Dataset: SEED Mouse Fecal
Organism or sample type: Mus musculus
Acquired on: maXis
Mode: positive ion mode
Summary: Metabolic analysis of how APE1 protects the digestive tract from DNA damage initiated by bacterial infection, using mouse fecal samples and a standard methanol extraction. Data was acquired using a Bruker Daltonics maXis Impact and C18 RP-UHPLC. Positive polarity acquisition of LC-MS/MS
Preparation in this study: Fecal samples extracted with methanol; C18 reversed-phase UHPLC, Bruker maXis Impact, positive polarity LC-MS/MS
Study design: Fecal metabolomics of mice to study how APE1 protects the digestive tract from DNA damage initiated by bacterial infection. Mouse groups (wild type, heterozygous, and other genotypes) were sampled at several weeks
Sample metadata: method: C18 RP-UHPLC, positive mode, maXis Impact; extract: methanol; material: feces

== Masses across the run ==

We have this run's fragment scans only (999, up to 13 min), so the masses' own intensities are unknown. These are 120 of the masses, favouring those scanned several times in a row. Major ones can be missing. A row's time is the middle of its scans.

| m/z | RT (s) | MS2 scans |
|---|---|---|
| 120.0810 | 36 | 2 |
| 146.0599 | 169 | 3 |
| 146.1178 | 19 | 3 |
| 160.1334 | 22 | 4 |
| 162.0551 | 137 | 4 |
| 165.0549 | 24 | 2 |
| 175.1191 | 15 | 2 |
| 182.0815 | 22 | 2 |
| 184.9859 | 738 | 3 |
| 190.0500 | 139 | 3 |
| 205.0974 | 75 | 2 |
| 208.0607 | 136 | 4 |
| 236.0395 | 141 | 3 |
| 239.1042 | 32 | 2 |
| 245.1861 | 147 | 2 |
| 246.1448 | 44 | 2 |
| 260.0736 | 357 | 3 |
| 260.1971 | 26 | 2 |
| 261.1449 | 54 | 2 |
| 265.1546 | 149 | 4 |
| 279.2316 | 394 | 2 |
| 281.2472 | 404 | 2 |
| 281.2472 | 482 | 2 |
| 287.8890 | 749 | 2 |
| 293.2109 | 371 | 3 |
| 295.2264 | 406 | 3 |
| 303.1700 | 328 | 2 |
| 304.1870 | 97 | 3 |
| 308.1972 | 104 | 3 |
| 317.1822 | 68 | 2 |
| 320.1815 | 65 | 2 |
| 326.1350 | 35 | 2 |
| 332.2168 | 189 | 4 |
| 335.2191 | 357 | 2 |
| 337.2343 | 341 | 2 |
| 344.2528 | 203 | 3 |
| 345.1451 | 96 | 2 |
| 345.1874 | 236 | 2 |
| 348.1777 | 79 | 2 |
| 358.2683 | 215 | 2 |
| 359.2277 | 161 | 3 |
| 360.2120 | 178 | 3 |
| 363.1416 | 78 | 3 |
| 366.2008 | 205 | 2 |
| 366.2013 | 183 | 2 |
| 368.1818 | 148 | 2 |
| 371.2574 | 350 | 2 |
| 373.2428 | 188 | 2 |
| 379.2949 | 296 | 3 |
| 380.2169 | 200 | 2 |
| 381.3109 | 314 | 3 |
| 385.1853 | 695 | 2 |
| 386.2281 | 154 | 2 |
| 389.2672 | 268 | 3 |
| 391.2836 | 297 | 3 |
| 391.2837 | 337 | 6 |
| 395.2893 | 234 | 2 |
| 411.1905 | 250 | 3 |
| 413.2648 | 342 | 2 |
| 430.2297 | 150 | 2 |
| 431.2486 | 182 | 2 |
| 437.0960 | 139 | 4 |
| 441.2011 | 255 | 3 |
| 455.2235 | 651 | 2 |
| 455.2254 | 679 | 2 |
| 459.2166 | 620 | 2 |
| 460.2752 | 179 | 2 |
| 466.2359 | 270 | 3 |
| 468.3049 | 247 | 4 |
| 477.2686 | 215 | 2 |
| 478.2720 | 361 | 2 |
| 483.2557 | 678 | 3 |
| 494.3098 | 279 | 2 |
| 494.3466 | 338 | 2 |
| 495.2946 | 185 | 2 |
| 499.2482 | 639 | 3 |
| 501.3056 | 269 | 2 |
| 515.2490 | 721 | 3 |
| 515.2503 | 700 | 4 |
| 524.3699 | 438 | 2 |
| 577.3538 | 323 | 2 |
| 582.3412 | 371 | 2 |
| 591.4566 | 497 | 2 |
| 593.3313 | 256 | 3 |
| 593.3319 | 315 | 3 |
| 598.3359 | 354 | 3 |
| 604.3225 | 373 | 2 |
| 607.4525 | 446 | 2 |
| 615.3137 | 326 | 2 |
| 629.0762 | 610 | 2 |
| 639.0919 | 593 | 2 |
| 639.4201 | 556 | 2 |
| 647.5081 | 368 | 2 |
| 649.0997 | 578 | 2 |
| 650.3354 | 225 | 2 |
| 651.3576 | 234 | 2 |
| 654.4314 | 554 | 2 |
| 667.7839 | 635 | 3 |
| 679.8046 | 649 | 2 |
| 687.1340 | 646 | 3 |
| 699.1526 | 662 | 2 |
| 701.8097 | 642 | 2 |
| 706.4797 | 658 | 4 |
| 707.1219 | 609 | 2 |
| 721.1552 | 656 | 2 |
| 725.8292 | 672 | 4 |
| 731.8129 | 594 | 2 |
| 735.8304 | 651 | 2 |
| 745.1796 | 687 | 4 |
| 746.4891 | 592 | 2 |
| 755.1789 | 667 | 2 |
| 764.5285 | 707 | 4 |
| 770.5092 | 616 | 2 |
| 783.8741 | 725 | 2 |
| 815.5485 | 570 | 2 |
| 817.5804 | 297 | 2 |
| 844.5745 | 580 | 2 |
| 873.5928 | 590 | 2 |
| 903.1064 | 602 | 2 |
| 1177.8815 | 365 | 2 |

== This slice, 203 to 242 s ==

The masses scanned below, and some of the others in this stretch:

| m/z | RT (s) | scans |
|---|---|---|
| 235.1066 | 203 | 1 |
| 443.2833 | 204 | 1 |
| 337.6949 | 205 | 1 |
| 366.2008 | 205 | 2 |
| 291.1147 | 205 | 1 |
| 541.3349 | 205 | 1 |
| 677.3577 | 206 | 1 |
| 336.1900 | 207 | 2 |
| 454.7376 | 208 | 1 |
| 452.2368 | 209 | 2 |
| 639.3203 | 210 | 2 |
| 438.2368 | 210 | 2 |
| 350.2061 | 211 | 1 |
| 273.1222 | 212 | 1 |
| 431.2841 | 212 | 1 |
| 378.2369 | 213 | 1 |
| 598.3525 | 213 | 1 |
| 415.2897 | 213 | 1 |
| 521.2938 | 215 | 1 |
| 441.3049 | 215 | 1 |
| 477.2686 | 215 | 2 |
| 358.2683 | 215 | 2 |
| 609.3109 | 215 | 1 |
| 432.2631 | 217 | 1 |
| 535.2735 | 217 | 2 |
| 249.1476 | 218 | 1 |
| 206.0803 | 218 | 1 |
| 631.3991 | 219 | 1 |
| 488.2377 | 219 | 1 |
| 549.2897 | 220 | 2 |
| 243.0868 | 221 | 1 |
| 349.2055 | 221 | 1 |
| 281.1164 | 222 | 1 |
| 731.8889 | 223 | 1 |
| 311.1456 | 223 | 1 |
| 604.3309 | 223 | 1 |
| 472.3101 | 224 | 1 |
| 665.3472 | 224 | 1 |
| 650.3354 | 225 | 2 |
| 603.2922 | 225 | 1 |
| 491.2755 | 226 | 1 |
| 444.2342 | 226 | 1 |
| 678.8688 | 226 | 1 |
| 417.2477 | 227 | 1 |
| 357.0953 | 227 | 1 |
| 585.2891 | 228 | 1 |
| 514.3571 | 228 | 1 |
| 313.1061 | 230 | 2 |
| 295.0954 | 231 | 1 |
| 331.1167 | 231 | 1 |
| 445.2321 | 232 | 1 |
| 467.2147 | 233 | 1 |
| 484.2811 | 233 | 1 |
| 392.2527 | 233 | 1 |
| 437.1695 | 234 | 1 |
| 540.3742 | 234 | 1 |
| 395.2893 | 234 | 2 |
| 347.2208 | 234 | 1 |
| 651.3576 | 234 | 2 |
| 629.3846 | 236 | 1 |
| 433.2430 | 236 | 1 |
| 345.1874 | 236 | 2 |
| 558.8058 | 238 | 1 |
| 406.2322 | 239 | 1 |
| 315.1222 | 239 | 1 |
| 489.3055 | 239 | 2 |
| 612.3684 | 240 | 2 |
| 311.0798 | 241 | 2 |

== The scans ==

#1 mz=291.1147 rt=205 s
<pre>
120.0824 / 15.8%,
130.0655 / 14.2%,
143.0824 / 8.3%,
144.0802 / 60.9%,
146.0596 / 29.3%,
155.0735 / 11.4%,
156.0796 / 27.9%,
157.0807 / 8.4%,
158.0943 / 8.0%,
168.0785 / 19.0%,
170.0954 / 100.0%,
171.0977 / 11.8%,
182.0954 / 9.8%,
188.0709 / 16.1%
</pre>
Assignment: Fragments with one fitting formula: 144.0802 C10H10N+, 130.0655 C9H8N+. No confident formula. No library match.

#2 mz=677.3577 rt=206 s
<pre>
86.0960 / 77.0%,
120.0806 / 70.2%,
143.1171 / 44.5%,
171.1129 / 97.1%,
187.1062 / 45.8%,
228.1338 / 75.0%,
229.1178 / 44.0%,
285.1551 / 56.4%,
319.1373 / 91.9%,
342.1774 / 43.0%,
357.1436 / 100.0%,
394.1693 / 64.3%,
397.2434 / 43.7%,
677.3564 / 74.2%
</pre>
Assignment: Fragments with one fitting formula: 171.1129 C8H15N2O2+, 120.0806 C8H10N+, 86.0960 C5H12N+. Commonly read as 120.0806 (phenylalanine immonium), 86.0960 (leucine or isoleucine immonium), though other structures fit. No confident formula. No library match.

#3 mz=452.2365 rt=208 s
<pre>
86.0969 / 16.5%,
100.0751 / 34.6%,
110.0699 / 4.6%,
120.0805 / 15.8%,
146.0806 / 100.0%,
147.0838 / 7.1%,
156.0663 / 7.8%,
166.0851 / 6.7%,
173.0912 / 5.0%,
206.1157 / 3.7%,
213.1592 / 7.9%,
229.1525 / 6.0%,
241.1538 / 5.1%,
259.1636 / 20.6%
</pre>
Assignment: Likely formula C22H33N3O7 ([M+H]+, ion C22H34N3O7+). Estimated probability 0.87. Likely class: Carboxylic acids and derivatives.
Peaks: 86.0969 = C5H12N+; 100.0751 = C5H10NO+; 120.0805 = C8H10N+; 146.0806 = C6H12NO3+; 156.0663 = C7H10NO3+; 173.0912 = C7H13N2O3+; 213.1592 = C11H21N2O2+; 241.1538 = C12H21N2O3+

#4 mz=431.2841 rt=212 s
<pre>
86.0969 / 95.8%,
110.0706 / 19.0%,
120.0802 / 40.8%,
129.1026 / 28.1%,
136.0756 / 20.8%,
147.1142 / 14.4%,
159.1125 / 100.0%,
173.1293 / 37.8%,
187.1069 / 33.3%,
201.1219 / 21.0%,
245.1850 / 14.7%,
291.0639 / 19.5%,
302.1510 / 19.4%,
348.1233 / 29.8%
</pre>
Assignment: Ion formula probably C20H39N4O6+. A better scan would help confirm this. Estimated probability 0.70.
Peaks: 86.0969 = C5H12N+; 110.0706 = C5H8N3+; 120.0802 = C8H10N+; 129.1026 = C6H13N2O+; 136.0756 = C8H10NO+; 159.1125 = C7H15N2O2+; 173.1293 = C8H17N2O2+; 187.1069 = C8H15N2O3+; 245.1850 = C12H25N2O3+

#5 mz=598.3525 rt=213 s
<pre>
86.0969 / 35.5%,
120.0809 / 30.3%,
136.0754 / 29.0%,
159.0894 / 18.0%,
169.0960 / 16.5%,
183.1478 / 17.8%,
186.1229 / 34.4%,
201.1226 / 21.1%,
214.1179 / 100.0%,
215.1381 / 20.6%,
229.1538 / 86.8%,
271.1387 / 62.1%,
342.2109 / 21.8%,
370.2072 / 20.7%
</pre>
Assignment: Fragments with one fitting formula: 136.0754 C8H10NO+, 120.0809 C8H10N+, 86.0969 C5H12N+. Commonly read as 136.0754 (tyrosine immonium), 120.0809 (phenylalanine immonium), 86.0969 (leucine or isoleucine immonium), though other structures fit. No confident formula. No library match.

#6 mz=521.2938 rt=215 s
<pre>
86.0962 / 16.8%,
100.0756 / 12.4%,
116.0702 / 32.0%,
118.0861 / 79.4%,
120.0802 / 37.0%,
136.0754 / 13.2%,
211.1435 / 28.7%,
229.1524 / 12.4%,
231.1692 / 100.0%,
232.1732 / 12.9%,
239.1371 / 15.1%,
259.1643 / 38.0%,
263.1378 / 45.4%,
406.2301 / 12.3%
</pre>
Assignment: Ion formula probably C26H41N4O7+. Estimated probability 0.51.
Peaks: 86.0962 = C5H12N+; 100.0756 = C5H10NO+; 116.0702 = C5H10NO2+; 118.0861 = C5H12NO2+; 120.0802 = C8H10N+; 136.0754 = C8H10NO+; 211.1435 = C11H19N2O2+; 231.1692 = C11H23N2O3+; 259.1643 = C12H23N2O4+; 263.1378 = C14H19N2O3+

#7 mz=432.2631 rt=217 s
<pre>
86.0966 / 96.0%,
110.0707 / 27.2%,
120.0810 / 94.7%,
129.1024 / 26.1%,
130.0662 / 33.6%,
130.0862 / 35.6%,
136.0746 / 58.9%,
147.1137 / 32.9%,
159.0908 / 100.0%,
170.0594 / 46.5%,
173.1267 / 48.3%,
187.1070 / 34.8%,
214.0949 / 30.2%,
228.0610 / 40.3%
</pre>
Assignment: Fragments with one fitting formula: 130.0862 C6H12NO2+, 129.1024 C6H13N2O+, 120.0810 C8H10N+, 110.0707 C5H8N3+, 86.0966 C5H12N+. Commonly read as 120.0810 (phenylalanine immonium), 110.0707 (histidine immonium), 86.0966 (leucine or isoleucine immonium), though other structures fit. No confident formula. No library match.

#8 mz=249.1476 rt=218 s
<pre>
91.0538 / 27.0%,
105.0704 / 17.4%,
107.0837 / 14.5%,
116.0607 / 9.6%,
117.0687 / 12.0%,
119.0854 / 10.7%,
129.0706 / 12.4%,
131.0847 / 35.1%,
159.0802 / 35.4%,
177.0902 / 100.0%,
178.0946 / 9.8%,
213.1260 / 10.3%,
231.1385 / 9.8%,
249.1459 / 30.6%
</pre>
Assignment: Likely formula C15H20O3 ([M+H]+, ion C15H21O3+). Estimated probability 0.82.
Peaks: 91.0538 = C7H7+; 105.0704 = C8H9+; 119.0854 = C9H11+; 129.0706 = C10H9+; 131.0847 = C10H11+; 159.0802 = C11H11O+ loss of C4H10O2; 177.0902 = C11H13O2+ loss of C4H8O; 231.1385 = C15H19O2+ loss of H2O; 249.1459 = C15H21O3+ precursor

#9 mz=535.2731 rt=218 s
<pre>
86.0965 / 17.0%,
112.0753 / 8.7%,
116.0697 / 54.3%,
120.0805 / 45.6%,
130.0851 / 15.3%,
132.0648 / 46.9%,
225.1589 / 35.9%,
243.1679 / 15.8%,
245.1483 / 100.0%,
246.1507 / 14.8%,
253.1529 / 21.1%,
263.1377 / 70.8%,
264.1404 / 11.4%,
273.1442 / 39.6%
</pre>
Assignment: Likely formula C26H38N4O8 ([M+H]+, ion C26H39N4O8+). Estimated probability 0.92. Likely class: Polypeptides.
Peaks: 86.0965 = C5H12N+; 112.0753 = C6H10NO+; 116.0697 = C5H10NO2+; 120.0805 = C8H10N+; 132.0648 = C5H10NO3+; 225.1589 = C12H21N2O2+; 263.1377 = C14H19N2O3+; 273.1442 = C12H21N2O5+

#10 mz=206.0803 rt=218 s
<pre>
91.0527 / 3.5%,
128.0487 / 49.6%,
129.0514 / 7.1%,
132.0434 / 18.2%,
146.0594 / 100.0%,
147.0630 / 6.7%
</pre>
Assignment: [M+H]+ of C11H11NO3; best candidate, uncertain: Methyl oxindole-3-acetate, COC(=O)CC1C(=O)Nc2ccccc21. Estimated probability 0.69.
Peaks: 128.0487 = C9H6N+ loss of C2H6O3; 132.0434 = C8H6NO+ loss of C3H6O2; 146.0594 = C9H8NO+ loss of C2H4O2
Candidates for C11H11NO3 [M+H]+, with the chance of each: Methyl oxindole-3-acetate, COC(=O)CC1C(=O)Nc2ccccc21: 0.69; 2-(4-oxo-2,3-dihydro-1H-quinolin-2-yl)acetic acid, O=C(O)CC1CC(=O)c2ccccc2N1: 0.04; not listed: 0.27

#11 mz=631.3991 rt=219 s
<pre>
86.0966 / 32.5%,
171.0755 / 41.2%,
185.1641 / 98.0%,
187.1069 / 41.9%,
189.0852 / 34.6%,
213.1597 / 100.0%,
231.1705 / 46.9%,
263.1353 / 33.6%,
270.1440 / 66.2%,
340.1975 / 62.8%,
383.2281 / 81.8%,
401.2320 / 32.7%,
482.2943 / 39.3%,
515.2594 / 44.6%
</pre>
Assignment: Tentatively CC(C)CC(N)C(=O)NC(C(=O)NC(C(=O)NC(C(=O)NC(CO)C(=O)NC(CC(C)C)C(=O)O)C(C)C)C(C)O)C(C)C or a related isomer (C29H54N6O9, [M+H]+). Estimated probability 0.50.
Peaks: 86.0966 = C5H12N+; 171.0755 = C7H11N2O3+; 185.1641 = C10H21N2O+; 187.1069 = C8H15N2O3+; 213.1597 = C11H21N2O2+; 231.1705 = C11H23N2O3+; 263.1353 = C9H19N4O5+; 270.1440 = C12H20N3O4+; 515.2594 = C22H37N5O9+•

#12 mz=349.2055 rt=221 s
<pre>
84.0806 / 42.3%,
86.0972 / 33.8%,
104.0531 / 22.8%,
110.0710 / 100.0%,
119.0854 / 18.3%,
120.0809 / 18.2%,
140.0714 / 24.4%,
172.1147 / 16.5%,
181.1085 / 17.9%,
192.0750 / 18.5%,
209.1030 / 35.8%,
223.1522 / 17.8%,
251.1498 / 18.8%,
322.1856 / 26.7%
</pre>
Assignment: Fragments with one fitting formula: 120.0809 C8H10N+, 119.0854 C9H11+, 110.0710 C5H8N3+, 84.0806 C5H10N+. Commonly read as 120.0809 (phenylalanine immonium), 110.0710 (histidine immonium), 84.0806 (lysine or pipecolate immonium), though other structures fit. No confident formula. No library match.

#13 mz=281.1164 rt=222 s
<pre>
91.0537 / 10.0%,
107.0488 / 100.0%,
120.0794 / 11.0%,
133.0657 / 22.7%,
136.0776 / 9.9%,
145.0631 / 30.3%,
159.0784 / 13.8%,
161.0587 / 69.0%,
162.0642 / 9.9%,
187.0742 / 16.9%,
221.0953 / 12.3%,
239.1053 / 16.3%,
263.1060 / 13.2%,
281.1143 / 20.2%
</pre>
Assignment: Mass differences fit H2O to 263.1060, C2H2O to 239.1053, C2H4O2 to 221.0953. Fragments with one fitting formula: 91.0537 C7H7+. No confident formula. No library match.

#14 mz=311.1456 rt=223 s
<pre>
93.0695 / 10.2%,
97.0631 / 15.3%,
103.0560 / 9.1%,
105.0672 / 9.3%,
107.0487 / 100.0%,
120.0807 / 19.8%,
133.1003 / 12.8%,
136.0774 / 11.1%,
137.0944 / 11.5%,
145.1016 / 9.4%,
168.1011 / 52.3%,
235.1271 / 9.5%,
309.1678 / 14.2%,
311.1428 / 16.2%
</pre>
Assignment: Fragments with one fitting formula: 145.1016 C11H13+, 93.0695 C7H9+. No confident formula. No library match.

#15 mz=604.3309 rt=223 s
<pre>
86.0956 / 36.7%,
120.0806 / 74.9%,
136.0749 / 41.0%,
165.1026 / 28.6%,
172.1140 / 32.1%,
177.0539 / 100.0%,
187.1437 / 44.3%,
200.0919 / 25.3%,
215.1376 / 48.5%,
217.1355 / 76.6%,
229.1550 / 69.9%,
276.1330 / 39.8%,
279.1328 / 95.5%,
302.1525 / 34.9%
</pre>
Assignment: Ion formula probably C30H46N5O8+. Estimated probability 0.56.
Peaks: 86.0956 = C5H12N+; 120.0806 = C8H10N+; 136.0749 = C8H10NO+; 165.1026 = C9H13N2O+; 177.0539 = C10H9O3+; 187.1437 = C9H19N2O2+; 200.0919 = C9H14NO4+; 229.1550 = C11H21N2O3+; 276.1330 = C14H18N3O3+; 279.1328 = C14H19N2O4+

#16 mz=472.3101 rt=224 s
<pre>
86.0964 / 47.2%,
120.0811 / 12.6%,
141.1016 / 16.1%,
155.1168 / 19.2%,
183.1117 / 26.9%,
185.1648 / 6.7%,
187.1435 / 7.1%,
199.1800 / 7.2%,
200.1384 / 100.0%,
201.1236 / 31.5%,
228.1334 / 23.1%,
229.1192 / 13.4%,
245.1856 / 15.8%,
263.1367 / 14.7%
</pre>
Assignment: Likely formula C22H41N5O6 ([M+H]+, ion C22H42N5O6+). Estimated probability 0.77.
Peaks: 86.0964 = C5H12N+; 120.0811 = C8H10N+; 141.1016 = C7H13N2O+; 185.1648 = C10H21N2O+; 187.1435 = C9H19N2O2+; 199.1800 = C11H23N2O+; 200.1384 = C9H18N3O2+; 201.1236 = C9H17N2O3+; 228.1334 = C10H18N3O3+; 229.1192 = C10H17N2O4+; 245.1856 = C12H25N2O3+

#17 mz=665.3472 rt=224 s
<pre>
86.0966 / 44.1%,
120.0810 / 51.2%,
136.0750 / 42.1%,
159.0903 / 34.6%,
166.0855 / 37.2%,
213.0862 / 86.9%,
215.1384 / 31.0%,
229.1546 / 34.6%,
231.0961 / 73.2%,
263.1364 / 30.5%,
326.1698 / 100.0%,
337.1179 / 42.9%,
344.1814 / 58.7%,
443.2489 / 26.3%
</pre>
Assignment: Fragments with one fitting formula: 120.0810 C8H10N+, 86.0966 C5H12N+. Commonly read as 120.0810 (phenylalanine immonium), 86.0966 (leucine or isoleucine immonium), though other structures fit. No confident formula. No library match.

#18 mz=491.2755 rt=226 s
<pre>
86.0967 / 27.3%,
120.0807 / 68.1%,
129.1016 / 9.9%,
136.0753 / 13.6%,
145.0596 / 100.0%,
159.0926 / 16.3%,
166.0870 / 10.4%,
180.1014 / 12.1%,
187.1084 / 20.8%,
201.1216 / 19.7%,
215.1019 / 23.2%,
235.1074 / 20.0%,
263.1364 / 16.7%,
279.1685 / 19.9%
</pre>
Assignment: Fragments with one fitting formula: 120.0807 C8H10N+, 86.0967 C5H12N+. Commonly read as 120.0807 (phenylalanine immonium), 86.0967 (leucine or isoleucine immonium), though other structures fit. No confident formula. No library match.

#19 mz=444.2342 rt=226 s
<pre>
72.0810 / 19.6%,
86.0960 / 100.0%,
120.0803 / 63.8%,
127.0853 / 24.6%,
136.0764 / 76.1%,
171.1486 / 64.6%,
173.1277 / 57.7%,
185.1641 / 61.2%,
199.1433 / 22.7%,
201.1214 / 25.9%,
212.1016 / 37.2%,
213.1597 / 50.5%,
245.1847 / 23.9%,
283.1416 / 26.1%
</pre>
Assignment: Fragments with one fitting formula: 120.0803 C8H10N+, 86.0960 C5H12N+, 72.0810 C4H10N+. Commonly read as 120.0803 (phenylalanine immonium), 86.0960 (leucine or isoleucine immonium), though other structures fit. No confident formula. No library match.

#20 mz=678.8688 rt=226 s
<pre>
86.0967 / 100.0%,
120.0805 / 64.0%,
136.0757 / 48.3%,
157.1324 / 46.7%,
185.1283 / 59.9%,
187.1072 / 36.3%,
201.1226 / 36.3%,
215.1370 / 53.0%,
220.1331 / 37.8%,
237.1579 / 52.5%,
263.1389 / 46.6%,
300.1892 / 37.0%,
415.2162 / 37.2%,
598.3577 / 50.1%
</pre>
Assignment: Fragments with one fitting formula: 136.0757 C8H10NO+, 120.0805 C8H10N+, 86.0967 C5H12N+. Commonly read as 136.0757 (tyrosine immonium), 120.0805 (phenylalanine immonium), 86.0967 (leucine or isoleucine immonium), though other structures fit. No confident formula. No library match.

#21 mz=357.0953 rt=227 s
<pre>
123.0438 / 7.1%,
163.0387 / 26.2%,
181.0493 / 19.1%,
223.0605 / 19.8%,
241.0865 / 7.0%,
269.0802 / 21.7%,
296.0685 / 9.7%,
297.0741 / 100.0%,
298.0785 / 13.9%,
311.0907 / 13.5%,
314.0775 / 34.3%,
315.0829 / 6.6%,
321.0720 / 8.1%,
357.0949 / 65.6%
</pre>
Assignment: The ion is C19H17O7+. Estimated probability 0.99.
Peaks: 123.0438 = C7H7O2+; 163.0387 = C9H7O3+; 181.0493 = C9H9O4+; 223.0605 = C11H11O5+; 241.0865 = C15H13O3+; 269.0802 = C16H13O4+ loss of C3H4O3; 311.0907 = C18H15O5+ loss of CH2O2; 314.0775 = C17H14O6+•; 357.0949 = C19H17O7+ precursor

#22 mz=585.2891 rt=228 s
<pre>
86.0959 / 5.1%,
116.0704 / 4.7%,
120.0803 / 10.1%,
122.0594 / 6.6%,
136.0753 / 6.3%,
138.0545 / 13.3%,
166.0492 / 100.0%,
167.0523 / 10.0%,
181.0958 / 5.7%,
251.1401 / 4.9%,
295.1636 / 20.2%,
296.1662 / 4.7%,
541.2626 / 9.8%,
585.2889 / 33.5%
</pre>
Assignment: Fragments with one fitting formula: 120.0803 C8H10N+, 86.0959 C5H12N+. No confident formula. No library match.

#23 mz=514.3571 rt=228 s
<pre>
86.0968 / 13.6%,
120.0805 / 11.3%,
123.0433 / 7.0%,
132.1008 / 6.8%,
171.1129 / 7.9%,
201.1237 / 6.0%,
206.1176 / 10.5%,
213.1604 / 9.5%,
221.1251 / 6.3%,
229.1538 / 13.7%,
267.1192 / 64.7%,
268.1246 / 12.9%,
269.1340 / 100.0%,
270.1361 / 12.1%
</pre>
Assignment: Fragments with one fitting formula: 171.1129 C8H15N2O2+, 120.0805 C8H10N+, 86.0968 C5H12N+. No confident formula. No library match.

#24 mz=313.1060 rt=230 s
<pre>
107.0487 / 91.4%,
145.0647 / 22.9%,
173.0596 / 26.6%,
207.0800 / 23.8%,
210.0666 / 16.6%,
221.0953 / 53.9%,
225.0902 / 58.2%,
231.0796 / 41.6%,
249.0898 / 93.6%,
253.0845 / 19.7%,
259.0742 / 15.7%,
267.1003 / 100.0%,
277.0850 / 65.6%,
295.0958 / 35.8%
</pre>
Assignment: Likely formula C18H16O5 ([M+H]+, ion C18H17O5+). Estimated probability 0.92.
Peaks: 107.0487 = C7H7O+; 145.0647 = C10H9O+; 173.0596 = C11H9O2+; 207.0800 = C15H11O+; 210.0666 = C14H10O2+•; 221.0953 = C16H13O+ loss of C2H4O4; 225.0902 = C15H13O2+ loss of C3H4O3; 231.0796 = C17H11O+; 249.0898 = C17H13O2+ loss of CH2O2 + H2O; 259.0742 = C18H11O2+ loss of 3 H2O; 267.1003 = C17H15O3+ loss of CH2O2; 277.0850 = C18H13O3+ loss of 2 H2O; 295.0958 = C18H15O4+ loss of H2O

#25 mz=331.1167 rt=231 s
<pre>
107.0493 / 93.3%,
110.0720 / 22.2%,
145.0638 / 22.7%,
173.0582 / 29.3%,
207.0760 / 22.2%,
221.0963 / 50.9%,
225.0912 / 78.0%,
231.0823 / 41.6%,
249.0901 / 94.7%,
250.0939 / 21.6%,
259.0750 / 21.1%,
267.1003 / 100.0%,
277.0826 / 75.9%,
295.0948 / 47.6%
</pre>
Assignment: Likely formula C18H18O6 ([M+H]+, ion C18H19O6+). Estimated probability 0.94.
Peaks: 107.0493 = C7H7O+; 145.0638 = C10H9O+; 221.0963 = C16H13O+; 225.0912 = C15H13O2+; 249.0901 = C17H13O2+; 259.0750 = C18H11O2+; 267.1003 = C17H15O3+ loss of CH2O2 + H2O

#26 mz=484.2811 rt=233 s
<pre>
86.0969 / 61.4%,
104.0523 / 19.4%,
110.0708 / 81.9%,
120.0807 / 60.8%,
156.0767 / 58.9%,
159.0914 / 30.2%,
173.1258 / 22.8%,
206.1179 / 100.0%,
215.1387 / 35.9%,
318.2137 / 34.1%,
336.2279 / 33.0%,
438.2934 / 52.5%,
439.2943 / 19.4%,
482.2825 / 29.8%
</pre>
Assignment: [M+H]+ of C27H37N3O5; best candidate, uncertain: CC(=O)NCCCCN(CCCNC(=O)CCc1ccc(O)cc1)C(=O)CCc1ccc(O)cc1. A better scan would help confirm this. Estimated probability 0.58.
Peaks: 86.0969 = C5H12N+; 110.0708 = C5H8N3+; 120.0807 = C8H10N+; 156.0767 = C6H10N3O2+; 159.0914 = C10H11N2+; 206.1179 = C12H16NO2+; 215.1387 = C10H19N2O3+; 336.2279 = C18H30N3O3+
Candidates for C27H37N3O5 [M+H]+, with the chance of each: CC(=O)NCCCCN(CCCNC(=O)CCc1ccc(O)cc1)C(=O)CCc1ccc(O)cc1: 0.58; not listed: 0.42

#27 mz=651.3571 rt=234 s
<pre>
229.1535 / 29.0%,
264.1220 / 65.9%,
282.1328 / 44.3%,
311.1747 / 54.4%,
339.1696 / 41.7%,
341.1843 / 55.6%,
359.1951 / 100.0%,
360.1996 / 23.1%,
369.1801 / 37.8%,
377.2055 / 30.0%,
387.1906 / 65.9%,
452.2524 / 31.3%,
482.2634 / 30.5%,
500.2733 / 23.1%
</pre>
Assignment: Likely formula C32H50N4O10 ([M+H]+, ion C32H51N4O10+). Estimated probability 0.94.
Peaks: 229.1535 = C11H21N2O3+; 264.1220 = C14H18NO4+; 282.1328 = C14H20NO5+; 311.1747 = C19H23N2O2+; 339.1696 = C20H23N2O3+; 341.1843 = C20H25N2O3+; 359.1951 = C20H27N2O4+; 369.1801 = C21H25N2O4+; 377.2055 = C20H29N2O5+; 387.1906 = C21H27N2O5+; 452.2524 = C23H36N2O7+•; 482.2634 = C24H38N2O8+•
Candidates for C32H50N4O10 [M+H]+, with the chance of each: CC(C)CC(NC(=O)C(Cc1ccccc1)NCC(=O)C(O)C(O)C(O)CO)C(=O)NC(CC(C)C)C(=O)N1CCCC1C(=O)O (in silico): 0.18; not listed: 0.82

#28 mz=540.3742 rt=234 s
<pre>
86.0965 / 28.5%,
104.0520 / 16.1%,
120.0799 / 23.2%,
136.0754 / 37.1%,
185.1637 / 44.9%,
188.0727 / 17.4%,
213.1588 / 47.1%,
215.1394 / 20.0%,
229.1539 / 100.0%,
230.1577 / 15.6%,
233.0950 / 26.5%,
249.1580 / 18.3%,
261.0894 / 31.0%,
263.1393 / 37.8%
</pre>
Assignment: Ion formula probably C27H50N5O6+. This spectrum alone may not be enough to confirm it. Estimated probability 0.69.
Peaks: 86.0965 = C5H12N+; 120.0799 = C8H10N+; 136.0754 = C8H10NO+; 213.1588 = C11H21N2O2+; 215.1394 = C10H19N2O3+; 229.1539 = C11H21N2O3+; 233.0950 = C17H13O+; 261.0894 = C16H11N3O+•; 263.1393 = C14H19N2O3+
Candidates for C27H49N5O6 [M+H]+, with the chance of each: CCCCCCCCCCCC(=O)NC(CC(N)=O)C(=O)NC(CCC(N)=O)C(=O)NC(C=O)CC(C)C: 0.35; not listed: 0.65

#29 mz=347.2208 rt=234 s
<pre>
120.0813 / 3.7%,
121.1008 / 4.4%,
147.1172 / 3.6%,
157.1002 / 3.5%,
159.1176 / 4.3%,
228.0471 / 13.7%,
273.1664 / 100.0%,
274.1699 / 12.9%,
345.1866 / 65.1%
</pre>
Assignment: Ion formula probably C21H31O4+. A better scan would help confirm this.

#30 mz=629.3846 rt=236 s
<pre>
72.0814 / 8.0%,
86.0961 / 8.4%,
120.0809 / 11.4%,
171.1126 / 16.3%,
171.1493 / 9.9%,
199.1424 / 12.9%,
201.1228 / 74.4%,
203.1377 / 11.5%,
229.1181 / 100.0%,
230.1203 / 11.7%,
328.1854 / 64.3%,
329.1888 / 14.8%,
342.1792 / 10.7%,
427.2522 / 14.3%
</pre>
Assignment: Fragments with one fitting formula: 171.1493 C9H19N2O+, 171.1126 C8H15N2O2+, 120.0809 C8H10N+, 86.0961 C5H12N+, 72.0814 C4H10N+. No confident formula. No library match.

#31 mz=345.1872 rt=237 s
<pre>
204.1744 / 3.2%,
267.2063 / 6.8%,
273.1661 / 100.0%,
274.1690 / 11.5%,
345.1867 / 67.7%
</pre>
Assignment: Likely formula C15H30O7 ([M+Na]+, ion C15H30NaO7+). A better scan would help confirm this. Estimated probability 0.87.
Peaks: 273.1661 = C12H26NaO5+ loss of C3H4O2; 345.1867 = C15H30NaO7+ precursor
Candidates for C15H30O7 [M+Na]+, with the chance of each: CCCCOCCOCCOCCOCCOCCC(=O)O: 0.33; not listed: 0.67

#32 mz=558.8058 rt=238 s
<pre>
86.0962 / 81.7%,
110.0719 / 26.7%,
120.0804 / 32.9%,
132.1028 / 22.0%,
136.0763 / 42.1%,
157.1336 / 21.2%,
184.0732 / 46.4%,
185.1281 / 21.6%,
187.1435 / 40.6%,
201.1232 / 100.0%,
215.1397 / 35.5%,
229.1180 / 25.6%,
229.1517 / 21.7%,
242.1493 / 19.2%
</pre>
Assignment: Fragments with one fitting formula: 157.1336 C8H17N2O+, 136.0763 C8H10NO+, 120.0804 C8H10N+, 86.0962 C5H12N+. Commonly read as 136.0763 (tyrosine immonium), 120.0804 (phenylalanine immonium), though other structures fit. No confident formula. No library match.

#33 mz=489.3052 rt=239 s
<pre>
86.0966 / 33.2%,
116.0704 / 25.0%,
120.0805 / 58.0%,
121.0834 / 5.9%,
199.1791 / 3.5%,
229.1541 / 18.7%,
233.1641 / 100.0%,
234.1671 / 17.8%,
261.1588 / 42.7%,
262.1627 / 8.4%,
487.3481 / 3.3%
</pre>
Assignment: Likely formula C26H40N4O5 ([M+H]+, ion C26H41N4O5+). Estimated probability 1.00.
Peaks: 86.0966 = C5H12N+; 116.0704 = C5H10NO2+; 120.0805 = C8H10N+; 229.1541 = C11H21N2O3+; 233.1641 = C14H21N2O+; 261.1588 = C15H21N2O2+

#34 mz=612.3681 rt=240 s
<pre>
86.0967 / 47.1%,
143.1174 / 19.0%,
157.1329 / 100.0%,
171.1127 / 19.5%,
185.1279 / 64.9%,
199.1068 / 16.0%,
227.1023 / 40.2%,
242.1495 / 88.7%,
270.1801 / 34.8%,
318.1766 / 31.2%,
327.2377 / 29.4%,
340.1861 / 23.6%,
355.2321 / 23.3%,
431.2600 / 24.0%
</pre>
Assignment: Fragments with one fitting formula: 171.1127 C8H15N2O2+, 86.0967 C5H12N+. Commonly read as 86.0967 (leucine or isoleucine immonium), though other structures fit. No confident formula. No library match.

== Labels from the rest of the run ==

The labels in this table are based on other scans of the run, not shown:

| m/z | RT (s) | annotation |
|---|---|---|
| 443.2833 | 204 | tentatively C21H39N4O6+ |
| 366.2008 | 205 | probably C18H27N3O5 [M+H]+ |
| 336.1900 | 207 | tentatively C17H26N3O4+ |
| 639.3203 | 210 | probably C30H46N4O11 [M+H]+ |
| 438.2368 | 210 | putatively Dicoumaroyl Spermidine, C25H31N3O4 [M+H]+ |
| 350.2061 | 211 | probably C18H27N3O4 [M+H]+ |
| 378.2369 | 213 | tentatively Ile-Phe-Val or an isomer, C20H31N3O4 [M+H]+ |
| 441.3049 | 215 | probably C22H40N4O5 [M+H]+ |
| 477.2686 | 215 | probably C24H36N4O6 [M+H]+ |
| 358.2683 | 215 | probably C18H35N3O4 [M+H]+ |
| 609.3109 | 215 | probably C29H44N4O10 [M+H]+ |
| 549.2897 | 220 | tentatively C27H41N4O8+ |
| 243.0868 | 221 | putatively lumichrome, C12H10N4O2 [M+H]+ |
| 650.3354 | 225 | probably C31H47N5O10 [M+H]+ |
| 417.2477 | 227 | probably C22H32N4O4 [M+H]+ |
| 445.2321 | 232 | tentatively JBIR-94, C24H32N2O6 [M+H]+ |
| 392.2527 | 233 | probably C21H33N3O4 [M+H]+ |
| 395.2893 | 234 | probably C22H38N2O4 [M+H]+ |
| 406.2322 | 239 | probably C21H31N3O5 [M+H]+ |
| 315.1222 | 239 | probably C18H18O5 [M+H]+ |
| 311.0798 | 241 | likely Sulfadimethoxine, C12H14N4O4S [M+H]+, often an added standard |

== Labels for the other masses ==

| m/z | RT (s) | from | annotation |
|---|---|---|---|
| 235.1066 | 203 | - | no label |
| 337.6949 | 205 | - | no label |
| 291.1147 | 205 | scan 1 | no label |
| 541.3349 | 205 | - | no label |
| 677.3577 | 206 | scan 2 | no label |
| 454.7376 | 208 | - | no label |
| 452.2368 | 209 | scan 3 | probably C22H33N3O7 [M+H]+ |
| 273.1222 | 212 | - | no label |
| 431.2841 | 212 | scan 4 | tentatively C20H39N4O6+ |
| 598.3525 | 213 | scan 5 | no label |
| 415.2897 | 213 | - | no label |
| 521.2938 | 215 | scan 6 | tentatively C26H41N4O7+ |
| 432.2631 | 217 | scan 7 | no label |
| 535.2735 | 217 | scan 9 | probably C26H38N4O8 [M+H]+ |
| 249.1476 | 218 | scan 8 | probably C15H20O3 [M+H]+ |
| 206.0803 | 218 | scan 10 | tentatively Methyl oxindole-3-acetate, C11H11NO3 [M+H]+ |
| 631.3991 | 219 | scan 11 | tentatively CC(C)CC(N)C(=O)NC(C(=O)NC(C(=O)NC(C(=O)NC(CO)C(=O)NC(CC(C)C)C(=O)O)C(C)C)C(C)O)C(C)C or an isomer, C29H54N6O9 [M+H]+ |
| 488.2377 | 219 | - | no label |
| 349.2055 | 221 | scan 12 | no label |
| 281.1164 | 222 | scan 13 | no label |
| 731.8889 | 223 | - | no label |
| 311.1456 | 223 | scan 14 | no label |
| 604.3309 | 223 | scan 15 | tentatively C30H46N5O8+ |
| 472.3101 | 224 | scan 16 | probably C22H41N5O6 [M+H]+ |
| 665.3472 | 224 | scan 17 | no label |
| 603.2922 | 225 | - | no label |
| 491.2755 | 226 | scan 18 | no label |
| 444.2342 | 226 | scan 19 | no label |
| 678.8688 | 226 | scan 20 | no label |
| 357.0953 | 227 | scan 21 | C19H17O7+ |
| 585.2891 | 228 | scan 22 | no label |
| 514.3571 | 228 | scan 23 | no label |
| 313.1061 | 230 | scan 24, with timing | probably [M+H-H2O]+ of the molecule that gives 331.1167 (C18H18O6) |
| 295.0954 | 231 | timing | probably [M+H-2H2O]+ of the molecule that gives 331.1167 (C18H18O6) |
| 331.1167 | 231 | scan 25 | probably C18H18O6 [M+H]+ |
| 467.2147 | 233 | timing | probably [M+Na]+ of the molecule that gives 445.2321 (tentatively JBIR-94) |
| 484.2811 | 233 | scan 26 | tentatively CC(=O)NCCCCN(CCCNC(=O)CCc1ccc(O)cc1)C(=O)CCc1ccc(O)cc1, C27H37N3O5 [M+H]+ |
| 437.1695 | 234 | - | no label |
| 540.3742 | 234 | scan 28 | tentatively C27H50N5O6+ |
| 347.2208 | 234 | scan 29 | tentatively C21H31O4+ |
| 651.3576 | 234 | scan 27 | probably C32H50N4O10 [M+H]+ |
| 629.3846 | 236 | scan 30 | no label |
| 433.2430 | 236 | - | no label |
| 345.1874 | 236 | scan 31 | probably C15H30O7 [M+Na]+ |
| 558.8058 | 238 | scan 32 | no label |
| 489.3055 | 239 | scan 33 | probably C26H40N4O5 [M+H]+ |
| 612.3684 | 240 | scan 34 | no label |

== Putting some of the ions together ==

- At 231 s, 3 masses probably come from one molecule, C18H18O6: 331.1167 [M+H]+, 313.1061 [M+H-H2O]+ and 295.0954 [M+H-2H2O]+.
- At 232 s, 2 masses probably come from one molecule, tentatively JBIR-94 (C24H32N2O6): 445.2321 [M+H]+ and 467.2147 [M+Na]+.